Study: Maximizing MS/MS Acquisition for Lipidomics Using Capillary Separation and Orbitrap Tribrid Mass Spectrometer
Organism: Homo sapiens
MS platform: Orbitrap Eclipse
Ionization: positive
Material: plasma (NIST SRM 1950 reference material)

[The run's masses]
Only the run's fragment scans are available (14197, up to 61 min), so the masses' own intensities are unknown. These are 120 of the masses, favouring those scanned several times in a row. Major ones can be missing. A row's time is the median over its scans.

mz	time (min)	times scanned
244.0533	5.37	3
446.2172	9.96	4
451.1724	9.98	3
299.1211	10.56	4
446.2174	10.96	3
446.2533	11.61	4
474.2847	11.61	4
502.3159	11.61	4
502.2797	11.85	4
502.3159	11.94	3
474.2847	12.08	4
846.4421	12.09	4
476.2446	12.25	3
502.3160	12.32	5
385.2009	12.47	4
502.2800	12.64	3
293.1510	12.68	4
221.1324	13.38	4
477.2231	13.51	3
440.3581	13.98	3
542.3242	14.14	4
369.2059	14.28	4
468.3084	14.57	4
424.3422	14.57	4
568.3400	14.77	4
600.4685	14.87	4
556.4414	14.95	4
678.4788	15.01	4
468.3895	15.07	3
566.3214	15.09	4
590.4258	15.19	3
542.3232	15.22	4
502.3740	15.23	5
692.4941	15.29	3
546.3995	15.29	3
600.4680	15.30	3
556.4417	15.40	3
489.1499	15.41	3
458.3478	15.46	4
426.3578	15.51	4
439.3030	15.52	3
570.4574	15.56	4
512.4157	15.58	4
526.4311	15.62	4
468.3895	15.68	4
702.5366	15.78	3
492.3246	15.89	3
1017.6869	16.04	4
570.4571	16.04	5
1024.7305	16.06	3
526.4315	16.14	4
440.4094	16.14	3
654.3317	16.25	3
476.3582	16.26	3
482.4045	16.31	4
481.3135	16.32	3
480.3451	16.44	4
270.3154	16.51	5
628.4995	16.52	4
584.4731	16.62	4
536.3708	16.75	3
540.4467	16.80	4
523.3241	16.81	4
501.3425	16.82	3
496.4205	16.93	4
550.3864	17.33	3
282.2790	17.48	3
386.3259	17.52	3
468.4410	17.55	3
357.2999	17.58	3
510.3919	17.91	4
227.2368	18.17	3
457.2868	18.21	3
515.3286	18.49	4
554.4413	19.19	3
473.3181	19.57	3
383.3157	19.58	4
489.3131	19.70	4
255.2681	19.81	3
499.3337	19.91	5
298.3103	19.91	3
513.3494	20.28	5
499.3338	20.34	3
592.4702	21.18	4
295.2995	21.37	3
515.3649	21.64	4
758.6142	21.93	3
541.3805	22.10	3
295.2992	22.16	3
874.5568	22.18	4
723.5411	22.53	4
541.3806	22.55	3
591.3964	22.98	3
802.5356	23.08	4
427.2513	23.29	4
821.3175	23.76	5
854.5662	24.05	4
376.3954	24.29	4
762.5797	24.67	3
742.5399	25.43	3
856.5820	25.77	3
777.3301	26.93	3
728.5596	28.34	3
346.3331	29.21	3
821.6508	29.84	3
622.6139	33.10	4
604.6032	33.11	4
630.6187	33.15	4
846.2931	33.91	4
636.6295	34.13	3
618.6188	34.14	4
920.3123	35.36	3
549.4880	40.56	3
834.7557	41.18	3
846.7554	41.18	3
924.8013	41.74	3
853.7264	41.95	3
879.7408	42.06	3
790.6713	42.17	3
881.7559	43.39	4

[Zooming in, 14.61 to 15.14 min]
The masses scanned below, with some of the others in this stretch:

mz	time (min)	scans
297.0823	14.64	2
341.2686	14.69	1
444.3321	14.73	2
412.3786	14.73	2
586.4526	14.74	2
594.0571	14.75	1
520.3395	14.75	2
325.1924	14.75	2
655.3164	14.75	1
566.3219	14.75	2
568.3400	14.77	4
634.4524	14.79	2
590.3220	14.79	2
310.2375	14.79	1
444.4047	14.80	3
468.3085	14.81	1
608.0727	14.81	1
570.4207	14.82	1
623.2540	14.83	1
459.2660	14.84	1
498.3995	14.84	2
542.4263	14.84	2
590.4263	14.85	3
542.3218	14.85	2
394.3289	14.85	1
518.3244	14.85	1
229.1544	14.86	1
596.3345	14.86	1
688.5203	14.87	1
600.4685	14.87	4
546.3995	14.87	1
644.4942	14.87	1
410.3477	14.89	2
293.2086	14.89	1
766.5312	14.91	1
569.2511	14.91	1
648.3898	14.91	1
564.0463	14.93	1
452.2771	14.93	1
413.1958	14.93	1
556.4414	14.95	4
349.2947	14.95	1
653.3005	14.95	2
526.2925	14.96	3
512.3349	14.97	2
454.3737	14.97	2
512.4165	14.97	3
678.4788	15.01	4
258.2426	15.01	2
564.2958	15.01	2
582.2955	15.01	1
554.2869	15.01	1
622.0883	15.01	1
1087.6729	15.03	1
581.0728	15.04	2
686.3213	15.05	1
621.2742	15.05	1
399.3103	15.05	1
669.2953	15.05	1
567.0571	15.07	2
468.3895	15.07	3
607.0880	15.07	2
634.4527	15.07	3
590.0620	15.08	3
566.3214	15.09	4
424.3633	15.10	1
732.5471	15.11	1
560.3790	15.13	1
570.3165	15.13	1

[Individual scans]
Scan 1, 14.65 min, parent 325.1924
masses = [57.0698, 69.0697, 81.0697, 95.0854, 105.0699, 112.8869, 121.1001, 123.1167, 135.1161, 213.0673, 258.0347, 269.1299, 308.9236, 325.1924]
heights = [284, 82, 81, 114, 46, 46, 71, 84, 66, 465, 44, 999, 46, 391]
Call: Neutral losses: C4H8 to 269.1299. Small ions: 135.1161 C10H15+, 123.1167 C9H15+, 95.0854 C7H11+, 81.0697 C6H9+, 69.0697 C5H9+, 57.0698 C4H9+. Tentative formulas, best first: C18H30O3P+ 0.14.

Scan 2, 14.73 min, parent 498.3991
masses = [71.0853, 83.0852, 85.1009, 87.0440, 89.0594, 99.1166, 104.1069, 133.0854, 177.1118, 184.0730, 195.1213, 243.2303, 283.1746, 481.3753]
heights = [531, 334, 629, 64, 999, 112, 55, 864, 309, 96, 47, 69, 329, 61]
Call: Tentatively CCCCCCCCCCCOCCOCCOCCOCCOCCOCCOCCO or a related isomer (C25H52O8, [M+NH4]+). Class: Organooxygen compounds.
Fragment ions:
  71.0853 C5H11+
  83.0852 C6H11+
  85.1009 C6H13+
  87.0440 C4H7O2+
  89.0594 C4H9O2+
  99.1166 C7H15+
  133.0854 C6H13O3+
  177.1118 C8H17O4+
  195.1213 C8H19O5+
  243.2303 C15H31O2+
  283.1746 C12H27O7+

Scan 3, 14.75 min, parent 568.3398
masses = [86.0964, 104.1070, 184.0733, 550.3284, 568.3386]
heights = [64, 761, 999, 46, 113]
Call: Fragments are those of a lysophosphatidylcholine. Mass fits LPC 22:6, C30H50NO7P, as [M+H]+.
Fragment ions:
  86.0964 C5H12N+
  104.1070 C5H14NO+
  184.0733 C5H15NO4P+
  550.3284 C30H49NO6P+ (loss of H2O)
  568.3386 C30H51NO7P+ (precursor)

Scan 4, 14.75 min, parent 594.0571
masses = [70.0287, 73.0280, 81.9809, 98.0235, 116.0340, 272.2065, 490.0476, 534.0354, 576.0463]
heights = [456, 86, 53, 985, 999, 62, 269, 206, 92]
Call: Neutral losses: C2H4O2 to 534.0354. Small ions: 116.0340 C4H6NO3+, 98.0235 C4H4NO2+, 73.0280 C3H5O2+, 70.0287 C3H4NO+.

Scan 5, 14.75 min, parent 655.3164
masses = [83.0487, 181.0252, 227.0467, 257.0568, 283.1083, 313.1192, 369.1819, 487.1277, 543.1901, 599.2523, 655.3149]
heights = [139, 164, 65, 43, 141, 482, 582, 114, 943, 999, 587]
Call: Neutral losses: C4H8 to 599.2523. Small ions: 83.0487 C5H7O+.

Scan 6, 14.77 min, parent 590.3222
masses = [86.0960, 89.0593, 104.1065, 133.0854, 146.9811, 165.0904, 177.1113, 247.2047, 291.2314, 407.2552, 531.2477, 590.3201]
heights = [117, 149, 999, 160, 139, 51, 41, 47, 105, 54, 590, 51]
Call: Elutes with scan 3, and together they fit one molecule, C30H50NO7P, as [M+H]+ there and [M+Na]+ here. A weak lead: LPC 22:6, C30H50NO7P, [M+Na]+.
Fragment ions:
  86.0960 C5H12N+
  104.1065 C5H14NO+
  146.9811 C2H5NaO4P+
  165.0904 C10H13O2+
  247.2047 C17H27O+
  291.2314 C19H31O2+
  531.2477 C27H41NaO7P+ (loss of C3H9N)
  590.3201 C30H50NNaO7P+ (precursor)

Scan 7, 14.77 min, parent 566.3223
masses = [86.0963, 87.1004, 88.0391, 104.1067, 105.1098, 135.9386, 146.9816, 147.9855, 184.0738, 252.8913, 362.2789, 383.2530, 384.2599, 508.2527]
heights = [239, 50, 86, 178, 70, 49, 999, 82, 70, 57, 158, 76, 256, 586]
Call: Probably LPC 20:4, C28H50NO7P, as [M+Na]+.
Fragment ions:
  86.0963 C5H12N+
  88.0391 C3H6NO2+
  104.1067 C5H14NO+
  146.9816 C2H5NaO4P+
  508.2527 C25H42NaO7P+•

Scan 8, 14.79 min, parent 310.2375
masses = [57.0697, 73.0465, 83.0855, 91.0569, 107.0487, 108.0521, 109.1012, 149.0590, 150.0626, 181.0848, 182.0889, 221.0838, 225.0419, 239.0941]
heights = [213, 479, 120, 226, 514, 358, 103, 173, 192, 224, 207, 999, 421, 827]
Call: Likely formula C18H28O3 ([M+NH4]+, ion C18H32NO3+). Much of the strong signal is not assigned to this ion.

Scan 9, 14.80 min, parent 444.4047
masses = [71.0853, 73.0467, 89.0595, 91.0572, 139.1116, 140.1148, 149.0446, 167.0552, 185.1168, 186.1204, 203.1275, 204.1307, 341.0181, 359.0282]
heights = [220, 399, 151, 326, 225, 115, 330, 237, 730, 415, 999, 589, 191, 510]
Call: Likely formula C26H50O4 ([M+NH4]+, ion C26H54NO4+). Much of the strong signal is not assigned to this ion.

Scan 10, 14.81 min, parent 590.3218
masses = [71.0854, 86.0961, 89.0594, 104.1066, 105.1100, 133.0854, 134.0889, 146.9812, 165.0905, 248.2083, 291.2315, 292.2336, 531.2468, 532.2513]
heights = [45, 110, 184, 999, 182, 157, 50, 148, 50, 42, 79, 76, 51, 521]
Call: Comes out with scan 3, and the two masses fit one molecule, C30H50NO7P, as [M+H]+ there and [M+Na]+ here. A weak lead: LPC 22:6, C30H50NO7P, [M+Na]+. A better scan would help confirm this.
Fragment ions:
  71.0854 C5H11+
  86.0961 C5H12N+
  104.1066 C5H14NO+
  146.9812 C2H5NaO4P+
  165.0905 C10H13O2+
  291.2315 C19H31O2+
  531.2468 C27H41NaO7P+ (loss of C3H9N)

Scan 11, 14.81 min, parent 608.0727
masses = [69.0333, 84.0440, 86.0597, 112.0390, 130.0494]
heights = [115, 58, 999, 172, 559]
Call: Tentative formulas, best first: C21H22NO20+ 0.79. Under C21H22NO20+: fragments: 130.0494 C5H8NO3+, 112.0390 C5H6NO2+, 86.0597 C4H8NO+, 84.0440 C4H6NO+, 69.0333 C4H5O+.

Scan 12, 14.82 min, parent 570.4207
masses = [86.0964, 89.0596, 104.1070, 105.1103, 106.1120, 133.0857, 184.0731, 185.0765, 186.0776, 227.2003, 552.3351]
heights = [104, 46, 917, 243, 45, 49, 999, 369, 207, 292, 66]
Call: Small ions: 104.1070 C5H14NO+, 86.0964 C5H12N+.

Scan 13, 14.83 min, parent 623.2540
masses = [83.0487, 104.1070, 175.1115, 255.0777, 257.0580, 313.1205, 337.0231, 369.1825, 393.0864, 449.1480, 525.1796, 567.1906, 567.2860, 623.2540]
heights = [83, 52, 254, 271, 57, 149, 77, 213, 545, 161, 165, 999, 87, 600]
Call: Neutral losses: C4H8 to 567.1906. Small ions: 104.1070 C5H14NO+, 83.0487 C5H7O+.

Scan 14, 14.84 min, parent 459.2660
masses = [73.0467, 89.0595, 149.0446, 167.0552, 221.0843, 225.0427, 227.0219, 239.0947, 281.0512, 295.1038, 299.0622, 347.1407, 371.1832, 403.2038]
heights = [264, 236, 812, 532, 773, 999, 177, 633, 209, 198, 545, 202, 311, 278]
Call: Small ions: 89.0595 C4H9O2+.

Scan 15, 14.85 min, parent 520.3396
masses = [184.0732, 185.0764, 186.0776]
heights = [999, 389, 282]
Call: Probably LPC 18:2, C26H50NO7P, as [M+H]+.
Fragment ions:
  184.0732 C5H15NO4P+

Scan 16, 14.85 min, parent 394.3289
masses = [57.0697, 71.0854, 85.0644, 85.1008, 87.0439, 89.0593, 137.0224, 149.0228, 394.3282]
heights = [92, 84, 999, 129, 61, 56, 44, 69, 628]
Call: Small ions: 89.0593 C4H9O2+, 87.0439 C4H7O2+, 85.1008 C6H13+, 85.0644 C5H9O+, 71.0854 C5H11+, 57.0697 C4H9+.

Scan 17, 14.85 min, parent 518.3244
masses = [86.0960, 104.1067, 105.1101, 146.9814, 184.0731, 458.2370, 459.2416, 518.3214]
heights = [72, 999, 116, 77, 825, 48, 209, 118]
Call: Probably LPC 18:3, C26H48NO7P, as [M+H]+. A better scan would help confirm this.
Fragment ions:
  86.0960 C5H12N+
  104.1067 C5H14NO+
  184.0731 C5H15NO4P+
  518.3214 C26H49NO7P+ (precursor)

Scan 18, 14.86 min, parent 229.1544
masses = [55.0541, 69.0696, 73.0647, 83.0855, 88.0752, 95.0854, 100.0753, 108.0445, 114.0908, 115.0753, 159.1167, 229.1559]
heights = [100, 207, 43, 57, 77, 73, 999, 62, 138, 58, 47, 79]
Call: Ion formula probably C11H21N2O3+.
Fragment ions:
  55.0541 C4H7+
  69.0696 C5H9+
  73.0647 C4H9O+
  83.0855 C6H11+
  88.0752 C4H10NO+
  95.0854 C7H11+
  100.0753 C5H10NO+
  108.0445 C6H6NO+
  114.0908 C6H12NO+
  115.0753 C6H11O2+
  229.1559 C11H21N2O3+ (precursor)

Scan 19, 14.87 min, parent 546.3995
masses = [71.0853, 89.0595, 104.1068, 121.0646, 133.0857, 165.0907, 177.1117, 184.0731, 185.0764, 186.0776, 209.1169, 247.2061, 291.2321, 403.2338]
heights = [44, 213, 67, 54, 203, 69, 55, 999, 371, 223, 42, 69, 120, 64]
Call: Small ions: 165.0907 C10H13O2+, 133.0857 C6H13O3+, 121.0646 C8H9O+, 104.1068 C5H14NO+, 89.0595 C4H9O2+.

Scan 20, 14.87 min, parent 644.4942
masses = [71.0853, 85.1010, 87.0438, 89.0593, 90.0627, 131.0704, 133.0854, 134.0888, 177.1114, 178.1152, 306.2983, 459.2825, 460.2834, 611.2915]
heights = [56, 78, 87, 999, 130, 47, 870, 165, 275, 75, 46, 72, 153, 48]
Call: Likely formula C32H66O11 ([M+NH4]+, ion C32H70NO11+). Class: Organooxygen compounds.
Chance of each structure for C32H66O11 [M+NH4]+:
  CCCCCCCCCCCCOCCOCCOCCOCCOCCOCCOCCOCCOCCOCCO: 0.37
  CC(C)CC(C)CC(CC(C)C)OCCOCCOCCOCCOCCOCCOCCOCCOCCOCCO: 0.06
  CCCCCCCCCCC(C)OCCOCCOCCOCCOCCOCCOCCOCCOCCOCCO (in silico): 0.04
  other: 0.53
Fragment ions:
  71.0853 C5H11+
  85.1010 C6H13+
  87.0438 C4H7O2+
  89.0593 C4H9O2+
  131.0704 C6H11O3+
  133.0854 C6H13O3+
  177.1114 C8H17O4+

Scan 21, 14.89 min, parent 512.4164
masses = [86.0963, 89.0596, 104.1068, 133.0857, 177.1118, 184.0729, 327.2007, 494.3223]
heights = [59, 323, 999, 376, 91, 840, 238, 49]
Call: Small ions: 133.0857 C6H13O3+, 104.1068 C5H14NO+, 89.0596 C4H9O2+, 86.0963 C5H12N+.

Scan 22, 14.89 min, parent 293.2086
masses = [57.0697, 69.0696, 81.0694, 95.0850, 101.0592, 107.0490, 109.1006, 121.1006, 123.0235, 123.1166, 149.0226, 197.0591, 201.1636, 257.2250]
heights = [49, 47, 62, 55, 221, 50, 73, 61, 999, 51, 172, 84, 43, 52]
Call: Small ions: 123.1166 C9H15+, 121.1006 C9H13+, 109.1006 C8H13+, 101.0592 C5H9O2+, 95.0850 C7H11+, 81.0694 C6H9+.

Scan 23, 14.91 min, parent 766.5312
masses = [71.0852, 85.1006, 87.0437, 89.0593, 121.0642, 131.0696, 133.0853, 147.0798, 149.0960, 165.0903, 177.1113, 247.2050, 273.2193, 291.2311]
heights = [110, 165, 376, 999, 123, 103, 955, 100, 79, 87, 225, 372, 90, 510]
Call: Tentatively CCCCCCCCCc1ccc(OCCOCCOCCOCCOCCOCCOCCOCCOCCOCCOCCOCCO)cc1 or a related isomer (C39H72O13, [M+NH4]+).
Chance of each structure for C39H72O13 [M+NH4]+:
  CCCCCCCCCc1ccc(OCCOCCOCCOCCOCCOCCOCCOCCOCCOCCOCCOCCO)cc1: 0.33
  CCCCCCC(C)(C)c1ccc(OCCOCCOCCOCCOCCOCCOCCOCCOCCOCCOCCOCCO)cc1: 0.04
  other: 0.63
Fragment ions:
  71.0852 C5H11+
  85.1006 C6H13+
  87.0437 C4H7O2+
  89.0593 C4H9O2+
  121.0642 C8H9O+
  131.0696 C6H11O3+
  133.0853 C6H13O3+
  147.0798 C10H11O+
  149.0960 C10H13O+
  165.0903 C10H13O2+
  177.1113 C8H17O4+
  247.2050 C17H27O+
  291.2311 C19H31O2+

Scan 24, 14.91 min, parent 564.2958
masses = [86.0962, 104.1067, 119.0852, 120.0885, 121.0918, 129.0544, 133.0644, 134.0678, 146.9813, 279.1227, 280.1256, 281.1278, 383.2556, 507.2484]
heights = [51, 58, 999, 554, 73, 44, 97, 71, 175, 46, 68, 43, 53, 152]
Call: Small ions: 119.0852 C9H11+, 104.1067 C5H14NO+, 86.0962 C5H12N+.

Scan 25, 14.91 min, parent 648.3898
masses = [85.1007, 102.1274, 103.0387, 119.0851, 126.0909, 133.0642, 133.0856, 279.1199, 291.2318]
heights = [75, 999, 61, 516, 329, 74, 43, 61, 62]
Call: Tentative formulas, best first: C39H54NO7+ 0.65. Top candidate: [M+H]+ of C39H53NO7. Under C39H54NO7+: assigned product ions: 291.2318 C19H31O2+, 133.0642 C9H9O+, 126.0909 C7H12NO+, 119.0851 C9H11+, 103.0387 C4H7O3+, 102.1274 C6H16N+, 85.1007 C6H13+.

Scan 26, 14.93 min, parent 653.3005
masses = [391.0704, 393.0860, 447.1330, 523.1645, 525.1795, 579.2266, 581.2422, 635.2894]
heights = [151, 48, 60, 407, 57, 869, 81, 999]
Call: Neutral losses: H2O to 635.2894. Tentative formulas, best first: C34H45N4O7S+ 0.21.

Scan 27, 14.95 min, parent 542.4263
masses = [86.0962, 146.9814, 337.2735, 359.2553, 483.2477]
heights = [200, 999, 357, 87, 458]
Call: Ion formula probably C27H60NO9+. This spectrum alone may not be enough to confirm it. Much of the strong signal is not assigned to this ion.

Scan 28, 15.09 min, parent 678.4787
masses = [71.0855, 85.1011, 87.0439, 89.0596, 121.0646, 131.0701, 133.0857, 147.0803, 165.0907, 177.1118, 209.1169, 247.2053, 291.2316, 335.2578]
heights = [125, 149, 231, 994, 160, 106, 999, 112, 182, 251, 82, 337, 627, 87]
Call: Tentatively CCCCCCCCCc1ccc(OCCOCCOCCOCCOCCOCCOCCOCCOCCOCCO)cc1 or a related isomer (C35H64O11, [M+NH4]+). Class: Phenol ethers.
Chance of each structure for C35H64O11 [M+NH4]+:
  CCCCCCCCCc1ccc(OCCOCCOCCOCCOCCOCCOCCOCCOCCOCCO)cc1: 0.18
  CCCCCCC(C)(C)c1ccc(OCCOCCOCCOCCOCCOCCOCCOCCOCCOCCO)cc1: 0.14
  CC(C)CC(C)CC(C)c1ccc(OCCOCCOCCOCCOCCOCCOCCOCCOCCOCCO)cc1: 0.06
  other: 0.62
Fragment ions:
  71.0855 C5H11+
  85.1011 C6H13+
  87.0439 C4H7O2+
  89.0596 C4H9O2+
  121.0646 C8H9O+
  131.0701 C6H11O3+
  133.0857 C6H13O3+
  147.0803 C10H11O+
  165.0907 C10H13O2+
  177.1118 C8H17O4+
  209.1169 C12H17O3+
  247.2053 C17H27O+
  291.2316 C19H31O2+
  335.2578 C21H35O3+

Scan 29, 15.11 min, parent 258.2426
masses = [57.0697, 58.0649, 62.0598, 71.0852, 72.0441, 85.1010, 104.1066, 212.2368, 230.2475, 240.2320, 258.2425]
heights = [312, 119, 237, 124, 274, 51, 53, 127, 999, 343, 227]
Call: Likely formula C15H31NO2 ([M+H]+, ion C15H32NO2+). Class: Carboxylic acids and derivatives.
Chance of each structure for C15H31NO2 [M+H]+:
  CCCCCCCCCCCCN(C=O)CCO (in silico): 0.20
  other: 0.80
Fragment ions:
  57.0697 C4H9+
  58.0649 C3H8N+
  62.0598 C2H8NO+
  71.0852 C5H11+
  72.0441 C3H6NO+
  85.1010 C6H13+
  104.1066 C5H14NO+
  212.2368 C14H30N+ (loss of CH2O2)
  230.2475 C14H32NO+ (loss of CO)
  240.2320 C15H30NO+ (loss of H2O)
  258.2425 C15H32NO2+ (precursor)

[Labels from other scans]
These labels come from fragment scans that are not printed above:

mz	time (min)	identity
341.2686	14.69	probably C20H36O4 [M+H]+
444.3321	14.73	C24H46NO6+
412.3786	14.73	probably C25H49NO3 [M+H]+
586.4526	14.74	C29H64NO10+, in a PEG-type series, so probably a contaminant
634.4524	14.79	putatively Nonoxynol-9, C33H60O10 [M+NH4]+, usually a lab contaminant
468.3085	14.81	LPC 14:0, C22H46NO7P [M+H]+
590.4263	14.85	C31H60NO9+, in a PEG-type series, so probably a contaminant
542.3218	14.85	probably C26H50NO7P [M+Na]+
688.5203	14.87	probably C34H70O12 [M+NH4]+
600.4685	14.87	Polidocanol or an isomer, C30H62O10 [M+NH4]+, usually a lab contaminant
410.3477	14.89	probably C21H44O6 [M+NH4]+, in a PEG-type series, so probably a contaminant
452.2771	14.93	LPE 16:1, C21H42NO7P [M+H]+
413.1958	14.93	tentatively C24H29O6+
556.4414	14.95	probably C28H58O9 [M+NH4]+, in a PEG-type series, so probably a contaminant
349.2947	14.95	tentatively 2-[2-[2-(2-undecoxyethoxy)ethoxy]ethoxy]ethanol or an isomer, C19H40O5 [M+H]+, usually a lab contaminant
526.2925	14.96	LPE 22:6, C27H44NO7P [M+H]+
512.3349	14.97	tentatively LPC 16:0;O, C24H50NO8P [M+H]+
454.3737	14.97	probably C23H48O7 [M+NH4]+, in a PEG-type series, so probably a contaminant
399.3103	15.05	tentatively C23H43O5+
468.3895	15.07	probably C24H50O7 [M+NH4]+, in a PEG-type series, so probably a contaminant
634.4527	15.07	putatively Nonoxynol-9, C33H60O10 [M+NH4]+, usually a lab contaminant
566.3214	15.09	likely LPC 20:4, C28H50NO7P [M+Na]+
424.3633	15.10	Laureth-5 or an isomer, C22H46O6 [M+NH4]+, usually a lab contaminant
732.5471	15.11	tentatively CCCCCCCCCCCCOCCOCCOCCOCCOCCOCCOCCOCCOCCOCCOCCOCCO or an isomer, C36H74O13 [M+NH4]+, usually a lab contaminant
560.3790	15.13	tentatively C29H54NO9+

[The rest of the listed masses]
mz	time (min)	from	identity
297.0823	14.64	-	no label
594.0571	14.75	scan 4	no label
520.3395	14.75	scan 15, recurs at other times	likely LPC 18:2, C26H50NO7P [M+H]+ (perhaps background, or a peak's tail)
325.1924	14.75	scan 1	no label
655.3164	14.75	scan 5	no label
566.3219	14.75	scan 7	likely LPC 20:4, C28H50NO7P [M+Na]+
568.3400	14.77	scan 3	LPC 22:6, C30H50NO7P [M+H]+
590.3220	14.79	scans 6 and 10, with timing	probably [M+Na]+ of the molecule that gives 568.3400 (LPC 22:6)
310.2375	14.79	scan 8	probably C18H28O3 [M+NH4]+ (the spectrum may be mixed)
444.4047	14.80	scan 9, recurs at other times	probably C26H50O4 [M+NH4]+ (the spectrum may be mixed) (perhaps background, or a peak's tail)
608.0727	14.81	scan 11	no label
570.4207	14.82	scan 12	no label
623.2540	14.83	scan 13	no label
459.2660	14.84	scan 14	no label
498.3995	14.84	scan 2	tentatively CCCCCCCCCCCOCCOCCOCCOCCOCCOCCOCCO or an isomer, C25H52O8 [M+NH4]+, usually a lab contaminant
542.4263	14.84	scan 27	tentatively C27H60NO9+ (the spectrum may be mixed), in a PEG-type series, so probably a contaminant
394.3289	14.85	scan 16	no label
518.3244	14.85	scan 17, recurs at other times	likely LPC 18:3, C26H48NO7P [M+H]+ (perhaps background, or a peak's tail)
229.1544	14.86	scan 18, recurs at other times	tentatively C11H21N2O3+ (perhaps background, or a peak's tail)
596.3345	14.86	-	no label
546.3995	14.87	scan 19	no label
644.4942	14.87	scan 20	probably C32H66O11 [M+NH4]+
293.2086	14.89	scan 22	no label
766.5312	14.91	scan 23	tentatively CCCCCCCCCc1ccc(OCCOCCOCCOCCOCCOCCOCCOCCOCCOCCOCCOCCO)cc1 or an isomer, C39H72O13 [M+NH4]+, usually a lab contaminant
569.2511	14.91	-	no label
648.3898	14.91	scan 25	no label
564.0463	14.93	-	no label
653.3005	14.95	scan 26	no label
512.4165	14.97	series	likely a PEG-type polymer or detergent, one of a series with steps of C2H4O
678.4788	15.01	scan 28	tentatively CCCCCCCCCc1ccc(OCCOCCOCCOCCOCCOCCOCCOCCOCCOCCO)cc1 or an isomer, C35H64O11 [M+NH4]+, usually a lab contaminant
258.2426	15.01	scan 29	probably C15H31NO2 [M+H]+
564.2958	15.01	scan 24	no label
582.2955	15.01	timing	probably [M+K]+ of the molecule that gives 566.3214 (likely LPC 20:4)
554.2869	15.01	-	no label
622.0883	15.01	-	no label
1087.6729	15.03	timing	probably [2M+H]+ of the molecule that gives 566.3214 (likely LPC 20:4)
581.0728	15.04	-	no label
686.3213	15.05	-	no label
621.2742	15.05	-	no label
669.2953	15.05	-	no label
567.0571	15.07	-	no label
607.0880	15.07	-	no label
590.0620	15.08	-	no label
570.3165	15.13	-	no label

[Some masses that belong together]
- At 14.77 min, 2 masses probably come from one molecule, LPC 22:6 (C30H50NO7P): 568.3400 [M+H]+ and 590.3220 [M+Na]+.
- At 15.09 min, 3 masses probably come from one molecule, likely LPC 20:4 (C28H50NO7P): 566.3214 [M+Na]+, 582.2955 [M+K]+ and 1087.6729 [2M+H]+.